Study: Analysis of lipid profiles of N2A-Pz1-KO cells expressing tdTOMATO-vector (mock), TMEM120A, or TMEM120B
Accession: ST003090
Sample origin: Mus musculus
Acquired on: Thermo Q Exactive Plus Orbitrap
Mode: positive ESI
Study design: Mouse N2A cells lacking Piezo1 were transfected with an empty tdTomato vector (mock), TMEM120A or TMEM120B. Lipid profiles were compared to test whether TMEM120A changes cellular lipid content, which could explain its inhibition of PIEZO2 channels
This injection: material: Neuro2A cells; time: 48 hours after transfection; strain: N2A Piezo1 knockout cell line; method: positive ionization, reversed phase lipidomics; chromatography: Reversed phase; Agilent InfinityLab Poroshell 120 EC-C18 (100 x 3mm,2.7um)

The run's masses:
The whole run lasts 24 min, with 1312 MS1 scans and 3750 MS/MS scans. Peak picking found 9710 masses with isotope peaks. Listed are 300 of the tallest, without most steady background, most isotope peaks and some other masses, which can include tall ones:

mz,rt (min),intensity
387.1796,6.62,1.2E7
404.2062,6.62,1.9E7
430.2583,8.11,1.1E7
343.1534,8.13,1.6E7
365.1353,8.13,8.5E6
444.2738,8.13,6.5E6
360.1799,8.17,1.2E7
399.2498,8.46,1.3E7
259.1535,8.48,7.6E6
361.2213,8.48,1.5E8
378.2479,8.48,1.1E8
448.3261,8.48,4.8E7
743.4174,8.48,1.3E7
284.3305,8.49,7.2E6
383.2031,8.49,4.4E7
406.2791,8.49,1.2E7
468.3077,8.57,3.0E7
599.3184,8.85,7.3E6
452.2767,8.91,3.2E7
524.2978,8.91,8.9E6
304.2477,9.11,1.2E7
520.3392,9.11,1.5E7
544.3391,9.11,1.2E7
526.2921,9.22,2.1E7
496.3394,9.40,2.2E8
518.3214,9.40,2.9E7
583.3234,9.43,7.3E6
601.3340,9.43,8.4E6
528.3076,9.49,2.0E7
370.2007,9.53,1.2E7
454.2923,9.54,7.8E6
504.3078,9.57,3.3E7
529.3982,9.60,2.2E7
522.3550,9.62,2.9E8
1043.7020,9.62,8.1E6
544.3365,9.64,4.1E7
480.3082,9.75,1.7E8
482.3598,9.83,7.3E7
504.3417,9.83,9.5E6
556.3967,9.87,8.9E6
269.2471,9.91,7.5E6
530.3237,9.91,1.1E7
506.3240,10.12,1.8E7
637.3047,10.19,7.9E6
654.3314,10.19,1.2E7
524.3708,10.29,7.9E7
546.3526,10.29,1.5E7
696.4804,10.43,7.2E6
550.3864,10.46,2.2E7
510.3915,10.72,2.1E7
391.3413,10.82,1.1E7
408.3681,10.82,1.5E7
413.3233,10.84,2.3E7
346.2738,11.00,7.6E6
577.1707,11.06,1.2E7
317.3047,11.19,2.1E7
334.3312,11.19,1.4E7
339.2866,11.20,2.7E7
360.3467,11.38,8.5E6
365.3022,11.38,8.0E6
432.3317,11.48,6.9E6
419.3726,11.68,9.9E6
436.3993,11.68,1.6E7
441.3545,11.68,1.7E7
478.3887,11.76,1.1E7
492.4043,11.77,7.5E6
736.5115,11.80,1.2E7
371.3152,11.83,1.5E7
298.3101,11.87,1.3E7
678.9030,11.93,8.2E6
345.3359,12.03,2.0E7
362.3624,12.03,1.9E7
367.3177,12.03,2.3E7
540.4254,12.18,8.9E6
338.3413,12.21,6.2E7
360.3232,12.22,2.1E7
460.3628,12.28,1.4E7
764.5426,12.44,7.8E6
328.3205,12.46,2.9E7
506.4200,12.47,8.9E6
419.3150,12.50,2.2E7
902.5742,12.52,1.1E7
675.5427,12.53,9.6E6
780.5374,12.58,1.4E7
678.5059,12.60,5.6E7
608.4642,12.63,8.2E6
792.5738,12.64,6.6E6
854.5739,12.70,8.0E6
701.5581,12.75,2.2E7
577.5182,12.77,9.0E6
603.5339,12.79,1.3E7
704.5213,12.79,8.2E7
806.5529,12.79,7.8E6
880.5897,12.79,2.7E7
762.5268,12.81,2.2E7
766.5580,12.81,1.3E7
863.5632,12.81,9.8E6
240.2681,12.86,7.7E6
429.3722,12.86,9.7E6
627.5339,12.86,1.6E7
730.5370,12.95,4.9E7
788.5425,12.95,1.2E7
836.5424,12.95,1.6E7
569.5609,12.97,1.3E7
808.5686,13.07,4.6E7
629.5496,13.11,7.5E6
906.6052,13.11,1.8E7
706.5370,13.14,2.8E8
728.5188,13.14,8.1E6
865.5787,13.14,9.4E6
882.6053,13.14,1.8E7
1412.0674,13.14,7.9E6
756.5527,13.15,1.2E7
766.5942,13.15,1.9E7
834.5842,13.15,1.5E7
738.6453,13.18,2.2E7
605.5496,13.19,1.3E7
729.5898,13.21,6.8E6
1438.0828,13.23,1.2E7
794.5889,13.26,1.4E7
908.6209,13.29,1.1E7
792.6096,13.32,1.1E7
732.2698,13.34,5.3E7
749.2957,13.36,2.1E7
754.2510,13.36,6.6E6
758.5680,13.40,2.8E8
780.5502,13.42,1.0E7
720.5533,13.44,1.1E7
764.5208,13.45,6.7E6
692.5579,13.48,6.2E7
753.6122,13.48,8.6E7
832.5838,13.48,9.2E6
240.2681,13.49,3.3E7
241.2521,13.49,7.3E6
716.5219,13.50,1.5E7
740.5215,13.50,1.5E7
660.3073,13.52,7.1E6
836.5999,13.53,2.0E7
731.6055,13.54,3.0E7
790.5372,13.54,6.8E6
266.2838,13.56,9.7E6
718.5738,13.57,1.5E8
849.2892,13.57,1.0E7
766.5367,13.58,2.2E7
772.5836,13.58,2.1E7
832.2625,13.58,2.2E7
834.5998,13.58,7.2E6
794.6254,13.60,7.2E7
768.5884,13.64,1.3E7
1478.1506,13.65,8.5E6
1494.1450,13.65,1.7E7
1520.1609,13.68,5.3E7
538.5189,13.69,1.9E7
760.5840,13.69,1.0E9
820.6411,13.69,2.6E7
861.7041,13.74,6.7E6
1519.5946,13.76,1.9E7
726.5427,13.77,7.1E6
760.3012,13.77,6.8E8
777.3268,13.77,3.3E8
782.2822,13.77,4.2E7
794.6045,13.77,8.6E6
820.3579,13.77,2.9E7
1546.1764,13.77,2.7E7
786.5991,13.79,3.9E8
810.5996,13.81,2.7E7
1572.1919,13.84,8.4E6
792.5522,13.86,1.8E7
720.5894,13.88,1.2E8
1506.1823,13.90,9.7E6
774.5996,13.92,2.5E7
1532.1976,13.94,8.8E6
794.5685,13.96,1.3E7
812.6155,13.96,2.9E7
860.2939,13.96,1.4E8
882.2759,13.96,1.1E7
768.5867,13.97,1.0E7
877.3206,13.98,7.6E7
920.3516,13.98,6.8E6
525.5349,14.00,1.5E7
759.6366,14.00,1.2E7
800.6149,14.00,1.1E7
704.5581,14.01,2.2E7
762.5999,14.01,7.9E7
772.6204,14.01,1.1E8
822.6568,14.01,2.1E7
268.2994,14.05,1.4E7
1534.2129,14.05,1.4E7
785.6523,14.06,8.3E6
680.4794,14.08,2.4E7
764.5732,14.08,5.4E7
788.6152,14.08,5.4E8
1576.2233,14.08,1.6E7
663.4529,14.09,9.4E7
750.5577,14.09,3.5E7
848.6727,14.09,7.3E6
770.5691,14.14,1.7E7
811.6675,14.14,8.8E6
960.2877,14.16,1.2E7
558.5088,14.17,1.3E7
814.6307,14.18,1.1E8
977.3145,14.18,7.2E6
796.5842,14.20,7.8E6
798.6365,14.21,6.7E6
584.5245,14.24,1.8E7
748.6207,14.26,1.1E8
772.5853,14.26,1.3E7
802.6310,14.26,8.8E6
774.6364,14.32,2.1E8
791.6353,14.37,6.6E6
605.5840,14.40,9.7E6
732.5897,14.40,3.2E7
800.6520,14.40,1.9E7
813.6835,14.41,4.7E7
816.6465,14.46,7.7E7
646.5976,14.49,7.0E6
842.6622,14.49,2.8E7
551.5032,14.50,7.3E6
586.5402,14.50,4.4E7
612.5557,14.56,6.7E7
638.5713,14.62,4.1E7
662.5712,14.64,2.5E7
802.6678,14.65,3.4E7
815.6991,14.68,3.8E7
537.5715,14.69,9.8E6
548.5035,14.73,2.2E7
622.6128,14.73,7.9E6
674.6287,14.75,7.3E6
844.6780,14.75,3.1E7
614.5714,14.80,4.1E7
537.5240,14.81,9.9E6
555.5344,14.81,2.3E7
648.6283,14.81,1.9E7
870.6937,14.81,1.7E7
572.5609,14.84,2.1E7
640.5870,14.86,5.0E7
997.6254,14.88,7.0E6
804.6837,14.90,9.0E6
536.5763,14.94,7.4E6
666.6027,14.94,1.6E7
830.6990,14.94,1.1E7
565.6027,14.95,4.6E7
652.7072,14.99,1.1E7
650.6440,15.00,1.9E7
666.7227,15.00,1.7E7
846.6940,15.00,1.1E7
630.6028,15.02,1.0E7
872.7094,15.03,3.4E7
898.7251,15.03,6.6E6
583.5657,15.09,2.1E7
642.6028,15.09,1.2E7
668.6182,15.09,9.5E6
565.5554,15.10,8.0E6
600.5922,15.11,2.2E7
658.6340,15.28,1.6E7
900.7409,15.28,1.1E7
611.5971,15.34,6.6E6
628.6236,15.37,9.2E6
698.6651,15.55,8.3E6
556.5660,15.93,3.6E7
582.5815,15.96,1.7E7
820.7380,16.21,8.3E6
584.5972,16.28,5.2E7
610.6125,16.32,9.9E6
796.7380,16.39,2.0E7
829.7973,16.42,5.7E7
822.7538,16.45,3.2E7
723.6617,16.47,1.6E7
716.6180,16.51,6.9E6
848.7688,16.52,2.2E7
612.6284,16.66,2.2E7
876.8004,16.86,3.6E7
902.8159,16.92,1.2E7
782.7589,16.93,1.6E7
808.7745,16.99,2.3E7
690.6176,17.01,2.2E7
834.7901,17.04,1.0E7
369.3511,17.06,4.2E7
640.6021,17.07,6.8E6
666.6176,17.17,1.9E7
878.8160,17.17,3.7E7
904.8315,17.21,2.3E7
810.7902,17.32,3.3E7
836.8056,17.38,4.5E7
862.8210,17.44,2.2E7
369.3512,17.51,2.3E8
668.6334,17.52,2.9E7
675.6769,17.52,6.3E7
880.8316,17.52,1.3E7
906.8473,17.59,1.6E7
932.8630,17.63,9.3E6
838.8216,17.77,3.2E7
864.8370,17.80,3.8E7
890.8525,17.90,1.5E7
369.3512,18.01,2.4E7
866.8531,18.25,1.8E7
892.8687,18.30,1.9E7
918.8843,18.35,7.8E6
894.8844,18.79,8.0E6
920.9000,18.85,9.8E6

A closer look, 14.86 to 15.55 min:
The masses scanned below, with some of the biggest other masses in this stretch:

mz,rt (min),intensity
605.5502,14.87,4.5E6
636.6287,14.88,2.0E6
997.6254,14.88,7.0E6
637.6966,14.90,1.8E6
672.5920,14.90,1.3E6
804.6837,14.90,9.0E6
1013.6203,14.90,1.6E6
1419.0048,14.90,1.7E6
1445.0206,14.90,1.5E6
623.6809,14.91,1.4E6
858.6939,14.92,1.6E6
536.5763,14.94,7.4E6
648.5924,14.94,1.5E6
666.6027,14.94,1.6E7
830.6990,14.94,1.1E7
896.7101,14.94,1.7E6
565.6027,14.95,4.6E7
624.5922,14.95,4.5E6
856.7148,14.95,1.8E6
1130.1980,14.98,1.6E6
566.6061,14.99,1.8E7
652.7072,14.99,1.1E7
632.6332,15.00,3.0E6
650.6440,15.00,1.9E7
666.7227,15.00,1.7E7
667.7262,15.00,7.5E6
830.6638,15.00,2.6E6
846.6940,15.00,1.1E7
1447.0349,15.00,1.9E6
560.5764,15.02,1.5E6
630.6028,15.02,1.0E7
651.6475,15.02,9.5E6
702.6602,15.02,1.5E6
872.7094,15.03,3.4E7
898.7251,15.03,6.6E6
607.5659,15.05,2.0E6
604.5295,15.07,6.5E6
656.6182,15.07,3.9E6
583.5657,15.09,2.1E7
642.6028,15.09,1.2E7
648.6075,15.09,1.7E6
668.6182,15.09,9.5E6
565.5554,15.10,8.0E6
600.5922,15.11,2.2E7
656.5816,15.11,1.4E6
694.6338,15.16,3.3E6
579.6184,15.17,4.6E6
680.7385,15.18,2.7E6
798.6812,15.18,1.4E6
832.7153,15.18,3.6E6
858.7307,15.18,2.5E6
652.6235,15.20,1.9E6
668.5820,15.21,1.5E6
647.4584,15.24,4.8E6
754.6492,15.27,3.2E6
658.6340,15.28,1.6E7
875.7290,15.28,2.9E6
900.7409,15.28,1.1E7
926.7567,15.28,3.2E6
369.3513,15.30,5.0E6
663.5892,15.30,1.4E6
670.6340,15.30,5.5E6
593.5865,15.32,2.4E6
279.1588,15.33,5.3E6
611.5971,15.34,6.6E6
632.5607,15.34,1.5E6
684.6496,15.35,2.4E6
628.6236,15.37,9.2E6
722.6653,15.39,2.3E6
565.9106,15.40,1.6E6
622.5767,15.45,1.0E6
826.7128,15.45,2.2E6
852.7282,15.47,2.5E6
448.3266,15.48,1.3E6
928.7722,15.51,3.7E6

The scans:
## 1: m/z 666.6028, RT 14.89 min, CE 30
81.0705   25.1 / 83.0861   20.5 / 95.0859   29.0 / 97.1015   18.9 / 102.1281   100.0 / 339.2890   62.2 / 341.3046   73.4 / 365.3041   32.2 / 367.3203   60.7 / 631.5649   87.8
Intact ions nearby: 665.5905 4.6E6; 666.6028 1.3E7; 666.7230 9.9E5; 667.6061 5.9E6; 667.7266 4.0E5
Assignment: Ion formula C41H80NO5+; adduct and structure open.

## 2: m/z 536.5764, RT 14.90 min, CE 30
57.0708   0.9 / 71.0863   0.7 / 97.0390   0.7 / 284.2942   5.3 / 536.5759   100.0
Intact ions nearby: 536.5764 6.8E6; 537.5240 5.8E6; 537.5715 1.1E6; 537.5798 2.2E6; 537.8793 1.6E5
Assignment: Ion formula probably C36H74NO+.

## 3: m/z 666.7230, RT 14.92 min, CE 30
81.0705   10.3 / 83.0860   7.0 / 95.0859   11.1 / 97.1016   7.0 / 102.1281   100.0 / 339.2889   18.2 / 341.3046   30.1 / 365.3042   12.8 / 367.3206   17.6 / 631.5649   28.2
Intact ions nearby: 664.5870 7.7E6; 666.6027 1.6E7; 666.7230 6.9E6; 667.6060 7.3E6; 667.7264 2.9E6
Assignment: By mass alone: 102.1281 C6H16N+, 97.1016 C7H13+, 95.0859 C7H11+, 83.0860 C6H11+, 81.0705 C6H9+. The spectrum may be mixed.

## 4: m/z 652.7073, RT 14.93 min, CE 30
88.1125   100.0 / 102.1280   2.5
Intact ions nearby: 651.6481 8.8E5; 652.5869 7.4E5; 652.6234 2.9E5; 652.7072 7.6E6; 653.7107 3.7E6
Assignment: By mass alone: 88.1125 C5H14N+. Formula candidates: C42H90N3O+ 0.39.

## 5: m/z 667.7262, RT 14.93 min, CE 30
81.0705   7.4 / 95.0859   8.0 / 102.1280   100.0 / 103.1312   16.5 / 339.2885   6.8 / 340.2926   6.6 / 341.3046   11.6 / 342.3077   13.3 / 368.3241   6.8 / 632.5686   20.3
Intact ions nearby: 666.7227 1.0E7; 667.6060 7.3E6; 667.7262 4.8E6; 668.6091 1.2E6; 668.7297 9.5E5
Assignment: By mass alone: 102.1280 C6H16N+, 95.0859 C7H11+, 81.0705 C6H9+. The spectrum may be mixed.

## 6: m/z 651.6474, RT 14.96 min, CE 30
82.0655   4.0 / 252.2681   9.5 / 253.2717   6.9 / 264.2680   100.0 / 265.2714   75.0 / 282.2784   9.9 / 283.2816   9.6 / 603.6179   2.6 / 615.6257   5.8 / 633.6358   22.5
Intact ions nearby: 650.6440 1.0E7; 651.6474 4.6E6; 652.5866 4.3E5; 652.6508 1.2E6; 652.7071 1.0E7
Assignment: Ion formula C42H84NO3+; adduct and structure open. What was isolated is the M+1 isotope of that ion.

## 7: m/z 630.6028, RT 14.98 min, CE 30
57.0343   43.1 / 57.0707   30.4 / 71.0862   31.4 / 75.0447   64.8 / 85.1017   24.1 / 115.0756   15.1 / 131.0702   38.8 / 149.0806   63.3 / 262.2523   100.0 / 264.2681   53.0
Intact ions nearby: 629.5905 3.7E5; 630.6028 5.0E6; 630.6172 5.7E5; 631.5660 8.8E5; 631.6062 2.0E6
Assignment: By mass alone: 131.0702 C6H11O3+, 115.0756 C6H11O2+, 85.1017 C6H13+, 75.0447 C3H7O2+, 71.0862 C5H11+.

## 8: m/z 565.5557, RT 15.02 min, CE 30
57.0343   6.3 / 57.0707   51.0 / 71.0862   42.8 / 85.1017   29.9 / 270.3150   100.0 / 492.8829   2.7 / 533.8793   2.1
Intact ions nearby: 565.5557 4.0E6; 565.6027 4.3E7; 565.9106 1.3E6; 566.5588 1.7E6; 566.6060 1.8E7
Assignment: C37H73O3+; most likely C37H74O4 as [M+H-H2O]+. No structure assigned. This ion alone may not settle the call. The spectrum may be mixed.

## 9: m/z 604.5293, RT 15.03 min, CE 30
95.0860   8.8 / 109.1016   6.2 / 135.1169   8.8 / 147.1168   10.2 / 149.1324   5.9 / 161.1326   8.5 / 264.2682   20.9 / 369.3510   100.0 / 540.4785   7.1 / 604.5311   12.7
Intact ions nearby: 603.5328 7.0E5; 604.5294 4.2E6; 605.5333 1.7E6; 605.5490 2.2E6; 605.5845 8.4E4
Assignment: Ion formula C38H70NO4+; adduct and structure open.

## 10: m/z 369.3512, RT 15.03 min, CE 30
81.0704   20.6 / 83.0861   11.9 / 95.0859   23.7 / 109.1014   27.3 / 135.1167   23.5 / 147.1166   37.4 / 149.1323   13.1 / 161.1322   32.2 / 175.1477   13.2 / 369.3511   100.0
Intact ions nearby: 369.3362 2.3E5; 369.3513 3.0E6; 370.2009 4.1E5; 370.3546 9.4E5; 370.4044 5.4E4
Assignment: [M+H-2H2O]+ of C27H48O2; a weak lead is 5-beta-cholestan-3-beta,6-beta-diol, CC(C)CCCC(C)C1CCC2C3CC(O)C4CC(O)CCC4(C)C3CCC12C or something close to it. Class: Steroids and steroid derivatives.

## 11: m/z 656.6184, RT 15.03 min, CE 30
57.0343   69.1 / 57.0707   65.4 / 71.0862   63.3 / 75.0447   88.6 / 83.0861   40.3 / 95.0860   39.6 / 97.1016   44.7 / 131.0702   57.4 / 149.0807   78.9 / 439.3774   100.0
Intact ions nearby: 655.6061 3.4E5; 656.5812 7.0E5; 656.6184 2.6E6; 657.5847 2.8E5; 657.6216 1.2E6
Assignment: Ion formula probably C40H82NO5+. The call may need more than this one scan.

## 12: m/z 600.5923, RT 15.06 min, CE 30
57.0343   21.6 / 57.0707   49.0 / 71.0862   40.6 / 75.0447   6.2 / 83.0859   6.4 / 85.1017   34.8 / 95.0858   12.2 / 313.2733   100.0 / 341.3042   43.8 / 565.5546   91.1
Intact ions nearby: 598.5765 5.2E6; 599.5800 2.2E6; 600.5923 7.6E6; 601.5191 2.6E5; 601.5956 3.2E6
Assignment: Comes out with scan 8, and together they fit one molecule, C37H74O4, as [M+H-H2O]+ there and [M+NH4]+ here. That would make the ion C37H78NO4+.

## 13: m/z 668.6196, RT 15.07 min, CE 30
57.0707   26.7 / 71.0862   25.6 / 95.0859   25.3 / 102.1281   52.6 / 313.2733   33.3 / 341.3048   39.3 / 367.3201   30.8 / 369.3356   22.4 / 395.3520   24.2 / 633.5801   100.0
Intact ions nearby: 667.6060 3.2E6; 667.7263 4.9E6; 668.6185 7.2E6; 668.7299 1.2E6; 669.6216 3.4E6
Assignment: Ion formula C41H82NO5+; adduct and structure open.

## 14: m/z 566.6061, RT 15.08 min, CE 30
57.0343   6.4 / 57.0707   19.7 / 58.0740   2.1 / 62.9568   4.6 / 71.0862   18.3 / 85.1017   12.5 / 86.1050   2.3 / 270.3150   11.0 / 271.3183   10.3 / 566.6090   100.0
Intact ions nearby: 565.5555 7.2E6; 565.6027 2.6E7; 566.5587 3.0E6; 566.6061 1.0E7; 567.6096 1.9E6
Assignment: C37H77N2O+; most likely C37H76N2O as [M+H]+. No structure assigned. What was isolated is the M+1 isotope of that ion.

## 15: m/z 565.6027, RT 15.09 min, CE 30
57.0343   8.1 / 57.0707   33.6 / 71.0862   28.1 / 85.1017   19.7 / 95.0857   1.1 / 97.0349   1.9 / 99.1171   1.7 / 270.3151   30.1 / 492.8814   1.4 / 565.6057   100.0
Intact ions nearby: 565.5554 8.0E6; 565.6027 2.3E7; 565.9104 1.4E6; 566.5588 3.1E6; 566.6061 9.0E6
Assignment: [M+H]+ of C37H76N2O; a weak lead is 1,3-dioctadecylurea, CCCCCCCCCCCCCCCCCCNC(=O)NCCCCCCCCCCCCCCCCCC or something close to it.

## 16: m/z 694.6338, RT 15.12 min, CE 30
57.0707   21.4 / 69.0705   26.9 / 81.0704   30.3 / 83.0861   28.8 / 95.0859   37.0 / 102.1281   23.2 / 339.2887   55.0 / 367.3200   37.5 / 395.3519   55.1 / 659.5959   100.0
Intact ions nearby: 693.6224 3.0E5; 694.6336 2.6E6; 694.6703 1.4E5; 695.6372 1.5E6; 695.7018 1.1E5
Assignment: Ion formula C43H84NO5+; adduct and structure open. Class: Glycerolipids.

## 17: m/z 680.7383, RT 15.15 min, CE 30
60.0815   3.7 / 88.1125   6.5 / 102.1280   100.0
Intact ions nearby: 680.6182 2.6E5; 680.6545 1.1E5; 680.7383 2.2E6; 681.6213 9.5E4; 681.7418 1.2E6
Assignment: By mass alone: 102.1280 C6H16N+, 88.1125 C5H14N+. Formula candidates: C44H94N3O+ 0.36.

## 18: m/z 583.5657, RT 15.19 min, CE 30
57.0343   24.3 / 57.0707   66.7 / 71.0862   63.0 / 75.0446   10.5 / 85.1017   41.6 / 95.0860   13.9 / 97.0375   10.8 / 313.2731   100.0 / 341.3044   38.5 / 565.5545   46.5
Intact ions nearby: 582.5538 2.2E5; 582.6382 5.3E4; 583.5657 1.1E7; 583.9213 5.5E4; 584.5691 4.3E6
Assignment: Comes out with scan 8, and the two masses fit one molecule, C37H74O4, as [M+H-H2O]+ there and [M+H]+ here. The ion is then C37H75O4+.

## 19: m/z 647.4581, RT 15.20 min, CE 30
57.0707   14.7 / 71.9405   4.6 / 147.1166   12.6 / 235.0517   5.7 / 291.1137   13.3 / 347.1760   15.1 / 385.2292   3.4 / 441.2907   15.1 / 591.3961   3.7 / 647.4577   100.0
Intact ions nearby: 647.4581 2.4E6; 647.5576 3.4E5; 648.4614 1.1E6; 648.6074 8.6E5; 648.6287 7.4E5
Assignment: Ion formula C42H64O3P+; adduct and structure open.

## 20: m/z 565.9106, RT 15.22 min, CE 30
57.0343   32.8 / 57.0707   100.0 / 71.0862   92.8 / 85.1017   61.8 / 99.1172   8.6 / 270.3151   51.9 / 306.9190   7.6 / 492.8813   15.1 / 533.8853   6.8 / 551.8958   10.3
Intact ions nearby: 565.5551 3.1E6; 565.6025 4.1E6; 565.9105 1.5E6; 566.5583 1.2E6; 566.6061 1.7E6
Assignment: By mass alone: 99.1172 C7H15+, 85.1017 C6H13+. The spectrum may be mixed.

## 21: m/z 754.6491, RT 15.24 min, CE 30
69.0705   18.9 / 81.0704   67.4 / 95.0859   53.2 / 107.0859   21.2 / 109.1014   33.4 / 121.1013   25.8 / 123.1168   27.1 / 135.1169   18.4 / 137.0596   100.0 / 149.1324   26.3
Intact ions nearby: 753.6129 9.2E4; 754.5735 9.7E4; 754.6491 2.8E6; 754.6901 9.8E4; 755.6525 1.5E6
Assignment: By mass alone: 149.1324 C11H17+, 123.1168 C9H15+, 109.1014 C8H13+, 95.0859 C7H11+, 81.0704 C6H9+. Formula candidates: C52H84NO2+ 0.84.

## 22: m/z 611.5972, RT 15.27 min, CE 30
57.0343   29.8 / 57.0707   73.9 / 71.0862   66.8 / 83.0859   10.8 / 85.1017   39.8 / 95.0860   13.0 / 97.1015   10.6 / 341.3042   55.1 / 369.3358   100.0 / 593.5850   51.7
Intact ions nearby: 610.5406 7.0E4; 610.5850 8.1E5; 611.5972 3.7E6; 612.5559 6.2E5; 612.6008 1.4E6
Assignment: Ion formula C39H79O4+; adduct and structure open.

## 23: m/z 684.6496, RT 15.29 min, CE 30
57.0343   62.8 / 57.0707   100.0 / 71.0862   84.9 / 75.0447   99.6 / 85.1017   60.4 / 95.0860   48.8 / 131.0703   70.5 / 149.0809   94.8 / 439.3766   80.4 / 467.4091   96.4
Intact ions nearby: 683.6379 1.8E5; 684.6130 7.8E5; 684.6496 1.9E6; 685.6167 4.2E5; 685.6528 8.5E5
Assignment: Ion formula probably C42H86NO5+.

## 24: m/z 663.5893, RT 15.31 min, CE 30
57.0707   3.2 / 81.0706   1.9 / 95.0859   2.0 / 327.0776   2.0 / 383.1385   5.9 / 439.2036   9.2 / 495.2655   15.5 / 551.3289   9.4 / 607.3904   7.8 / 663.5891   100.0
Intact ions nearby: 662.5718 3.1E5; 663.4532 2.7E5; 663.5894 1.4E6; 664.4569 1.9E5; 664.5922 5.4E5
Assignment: By mass alone: 95.0859 C7H11+.

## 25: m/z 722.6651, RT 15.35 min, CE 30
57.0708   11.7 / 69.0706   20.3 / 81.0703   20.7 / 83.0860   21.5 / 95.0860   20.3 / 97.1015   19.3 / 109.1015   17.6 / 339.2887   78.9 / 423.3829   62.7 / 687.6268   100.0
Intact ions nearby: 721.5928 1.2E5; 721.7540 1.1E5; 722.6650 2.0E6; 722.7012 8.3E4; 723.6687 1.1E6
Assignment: Ion formula C45H88NO5+; adduct and structure open.

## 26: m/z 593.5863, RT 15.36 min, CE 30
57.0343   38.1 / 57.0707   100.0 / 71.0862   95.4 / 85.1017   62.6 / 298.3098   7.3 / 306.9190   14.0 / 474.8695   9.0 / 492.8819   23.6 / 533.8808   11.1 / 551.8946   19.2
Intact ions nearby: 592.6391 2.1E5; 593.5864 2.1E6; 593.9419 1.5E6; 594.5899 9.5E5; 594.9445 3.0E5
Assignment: Appears at about the same time as scan 22, and the two masses fit one molecule, C39H78O4, as [M+H]+ there and [M+H-H2O]+ here. That would make the ion C39H77O3+.

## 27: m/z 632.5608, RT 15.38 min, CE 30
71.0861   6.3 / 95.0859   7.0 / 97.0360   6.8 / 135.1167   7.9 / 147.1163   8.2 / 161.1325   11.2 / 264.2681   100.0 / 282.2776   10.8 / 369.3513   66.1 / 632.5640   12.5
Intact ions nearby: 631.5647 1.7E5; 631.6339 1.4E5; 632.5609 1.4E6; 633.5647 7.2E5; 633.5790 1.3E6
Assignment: Ion formula probably C40H74NO4+.

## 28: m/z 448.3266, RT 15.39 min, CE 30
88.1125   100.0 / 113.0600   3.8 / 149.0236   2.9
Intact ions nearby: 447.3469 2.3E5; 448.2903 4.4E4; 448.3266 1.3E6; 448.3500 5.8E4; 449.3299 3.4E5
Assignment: By mass alone: 88.1125 C5H14N+. Formula candidates: C23H46NO7+ 0.82.

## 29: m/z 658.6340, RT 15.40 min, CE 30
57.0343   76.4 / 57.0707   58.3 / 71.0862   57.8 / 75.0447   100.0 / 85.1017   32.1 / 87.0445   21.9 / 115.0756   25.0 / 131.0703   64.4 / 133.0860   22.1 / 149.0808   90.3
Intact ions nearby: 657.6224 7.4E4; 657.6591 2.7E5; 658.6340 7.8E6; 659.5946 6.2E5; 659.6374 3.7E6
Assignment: By mass alone: 133.0860 C6H13O3+, 131.0703 C6H11O3+, 115.0756 C6H11O2+, 85.1017 C6H13+, 75.0447 C3H7O2+. Possible markers: 133.0860 (polyethylene glycol unit).

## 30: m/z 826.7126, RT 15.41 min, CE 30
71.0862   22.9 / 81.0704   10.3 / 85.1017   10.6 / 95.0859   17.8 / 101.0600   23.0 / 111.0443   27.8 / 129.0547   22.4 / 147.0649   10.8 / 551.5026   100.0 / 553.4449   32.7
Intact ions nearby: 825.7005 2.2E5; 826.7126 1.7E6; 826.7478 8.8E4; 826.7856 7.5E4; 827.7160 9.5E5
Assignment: Ion formula C49H96NO8+; adduct and structure open.

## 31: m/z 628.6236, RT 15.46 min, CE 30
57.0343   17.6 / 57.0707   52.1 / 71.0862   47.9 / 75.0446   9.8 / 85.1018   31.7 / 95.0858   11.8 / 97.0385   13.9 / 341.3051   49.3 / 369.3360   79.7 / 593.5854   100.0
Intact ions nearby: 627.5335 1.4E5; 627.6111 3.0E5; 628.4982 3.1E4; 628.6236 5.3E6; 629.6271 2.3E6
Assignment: Appears at about the same time as scan 22, and together they fit one molecule, C39H78O4, as [M+H]+ there and [M+NH4]+ here. That would make the ion C39H82NO4+.

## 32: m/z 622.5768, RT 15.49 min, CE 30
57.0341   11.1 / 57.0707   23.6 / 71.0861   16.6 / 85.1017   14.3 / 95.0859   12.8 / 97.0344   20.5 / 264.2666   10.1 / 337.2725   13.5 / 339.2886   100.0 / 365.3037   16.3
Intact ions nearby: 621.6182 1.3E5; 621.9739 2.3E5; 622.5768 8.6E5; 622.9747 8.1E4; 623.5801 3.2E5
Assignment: By mass alone: 95.0859 C7H11+, 85.1017 C6H13+, 71.0861 C5H11+.

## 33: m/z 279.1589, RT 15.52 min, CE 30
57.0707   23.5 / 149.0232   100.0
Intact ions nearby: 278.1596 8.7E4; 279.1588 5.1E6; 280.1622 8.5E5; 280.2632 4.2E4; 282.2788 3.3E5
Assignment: C16H23O4+; most likely C16H22O4 as [M+H]+. No structure assigned.

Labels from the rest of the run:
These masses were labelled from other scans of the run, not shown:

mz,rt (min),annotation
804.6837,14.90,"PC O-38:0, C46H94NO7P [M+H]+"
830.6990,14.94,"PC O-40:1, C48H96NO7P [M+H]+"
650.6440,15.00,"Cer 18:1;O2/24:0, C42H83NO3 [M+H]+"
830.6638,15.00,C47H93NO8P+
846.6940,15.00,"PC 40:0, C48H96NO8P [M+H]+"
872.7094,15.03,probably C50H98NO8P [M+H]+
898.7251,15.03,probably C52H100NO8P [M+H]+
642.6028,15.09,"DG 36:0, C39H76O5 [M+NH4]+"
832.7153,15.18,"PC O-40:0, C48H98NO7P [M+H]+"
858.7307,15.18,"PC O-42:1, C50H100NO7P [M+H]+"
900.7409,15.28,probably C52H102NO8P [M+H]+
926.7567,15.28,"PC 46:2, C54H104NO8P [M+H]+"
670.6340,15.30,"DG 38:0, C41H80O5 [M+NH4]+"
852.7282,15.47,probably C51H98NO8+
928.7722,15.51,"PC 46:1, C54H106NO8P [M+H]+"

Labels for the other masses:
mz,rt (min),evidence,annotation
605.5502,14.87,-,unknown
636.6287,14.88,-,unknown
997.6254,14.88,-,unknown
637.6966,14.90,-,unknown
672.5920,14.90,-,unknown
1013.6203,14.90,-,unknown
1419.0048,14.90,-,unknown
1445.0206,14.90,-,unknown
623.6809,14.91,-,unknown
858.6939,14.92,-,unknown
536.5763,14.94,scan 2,tentatively C36H74NO+
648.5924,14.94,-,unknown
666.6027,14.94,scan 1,probably C41H80NO5+
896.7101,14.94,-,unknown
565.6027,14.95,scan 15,"tentatively 1,3-dioctadecylurea or an isomer, C37H76N2O [M+H]+"
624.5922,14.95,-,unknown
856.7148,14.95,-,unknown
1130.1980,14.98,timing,"probably [2M+H]+ of the molecule that gives 565.6027 (tentatively 1,3-dioctadecylurea or an isomer)"
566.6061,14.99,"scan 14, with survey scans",probably an isotope peak of 565.6027
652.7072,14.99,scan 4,unknown
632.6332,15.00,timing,probably [M+H-H2O]+ of the molecule that gives 650.6440 (Cer 18:1;O2/24:0)
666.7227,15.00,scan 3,unknown
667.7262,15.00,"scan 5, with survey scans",probably an isotope peak of 666.7227
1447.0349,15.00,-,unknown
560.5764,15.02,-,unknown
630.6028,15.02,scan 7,unknown
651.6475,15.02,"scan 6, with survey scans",probably an isotope peak of 650.6440
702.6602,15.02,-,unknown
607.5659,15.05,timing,probably [M+H-H2O]+ of the molecule that gives 642.6028 (DG 36:0)
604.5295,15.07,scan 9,probably C38H70NO4+
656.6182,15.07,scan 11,tentatively C40H82NO5+
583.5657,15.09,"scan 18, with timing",probably [M+H]+ of the molecule that gives 600.5922 (C37H74O4)
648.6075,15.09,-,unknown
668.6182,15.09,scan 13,C41H82NO5+
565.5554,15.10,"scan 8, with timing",probably [M+H-H2O]+ of the molecule that gives 600.5922 (C37H74O4)
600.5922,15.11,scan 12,"probably C37H78NO4+, which with 583.5657 and 565.5554 fits [M+NH4]+ of C37H74O4"
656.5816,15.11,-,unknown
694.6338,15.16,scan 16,C43H84NO5+
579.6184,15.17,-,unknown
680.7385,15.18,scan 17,unknown
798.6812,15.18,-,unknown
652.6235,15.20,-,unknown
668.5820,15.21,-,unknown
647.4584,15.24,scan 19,probably C42H64O3P+
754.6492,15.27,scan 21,unknown
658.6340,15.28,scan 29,unknown
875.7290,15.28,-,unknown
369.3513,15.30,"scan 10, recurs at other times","tentatively 5-beta-cholestan-3-beta,6-beta-diol or an isomer, C27H48O2 [M+H-2H2O]+ (perhaps background, or a peak's tail)"
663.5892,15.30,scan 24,unknown
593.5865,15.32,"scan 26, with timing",probably [M+H-H2O]+ of the molecule that gives 628.6236 (C39H78O4)
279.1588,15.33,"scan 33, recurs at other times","probably C16H22O4 [M+H]+ (perhaps background, or a peak's tail)"
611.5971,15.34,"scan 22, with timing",probably [M+H]+ of the molecule that gives 628.6236 (C39H78O4)
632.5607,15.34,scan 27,tentatively C40H74NO4+
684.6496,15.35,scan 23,tentatively C42H86NO5+
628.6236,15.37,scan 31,"C39H82NO4+, which with 611.5971 and 593.5865 fits [M+NH4]+ of C39H78O4"
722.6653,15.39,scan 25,probably C45H88NO5+
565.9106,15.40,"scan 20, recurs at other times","unknown (perhaps background, or a peak's tail)"
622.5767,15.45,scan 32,unknown
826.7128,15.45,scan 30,C49H96NO8+
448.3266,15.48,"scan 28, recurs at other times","unknown (perhaps background, or a peak's tail)"

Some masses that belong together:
- At 14.95 min, 2 masses probably come from one molecule, tentatively 1,3-dioctadecylurea or an isomer (C37H76N2O): 565.6027 [M+H]+ and 1130.1980 [2M+H]+.
- At 15.00 min, 2 masses probably come from one molecule, Cer 18:1;O2/24:0 (C42H83NO3): 650.6440 [M+H]+ and 632.6332 [M+H-H2O]+.
- At 15.09 min, 2 masses probably come from one molecule, DG 36:0 (C39H76O5): 642.6028 [M+NH4]+ and 607.5659 [M+H-H2O]+.
- At 15.11 min, 3 masses probably come from one molecule, C37H74O4: 600.5922 [M+NH4]+, 583.5657 [M+H]+ and 565.5554 [M+H-H2O]+.
- At 15.37 min, 3 masses probably come from one molecule, C39H78O4: 628.6236 [M+NH4]+, 611.5971 [M+H]+ and 593.5865 [M+H-H2O]+.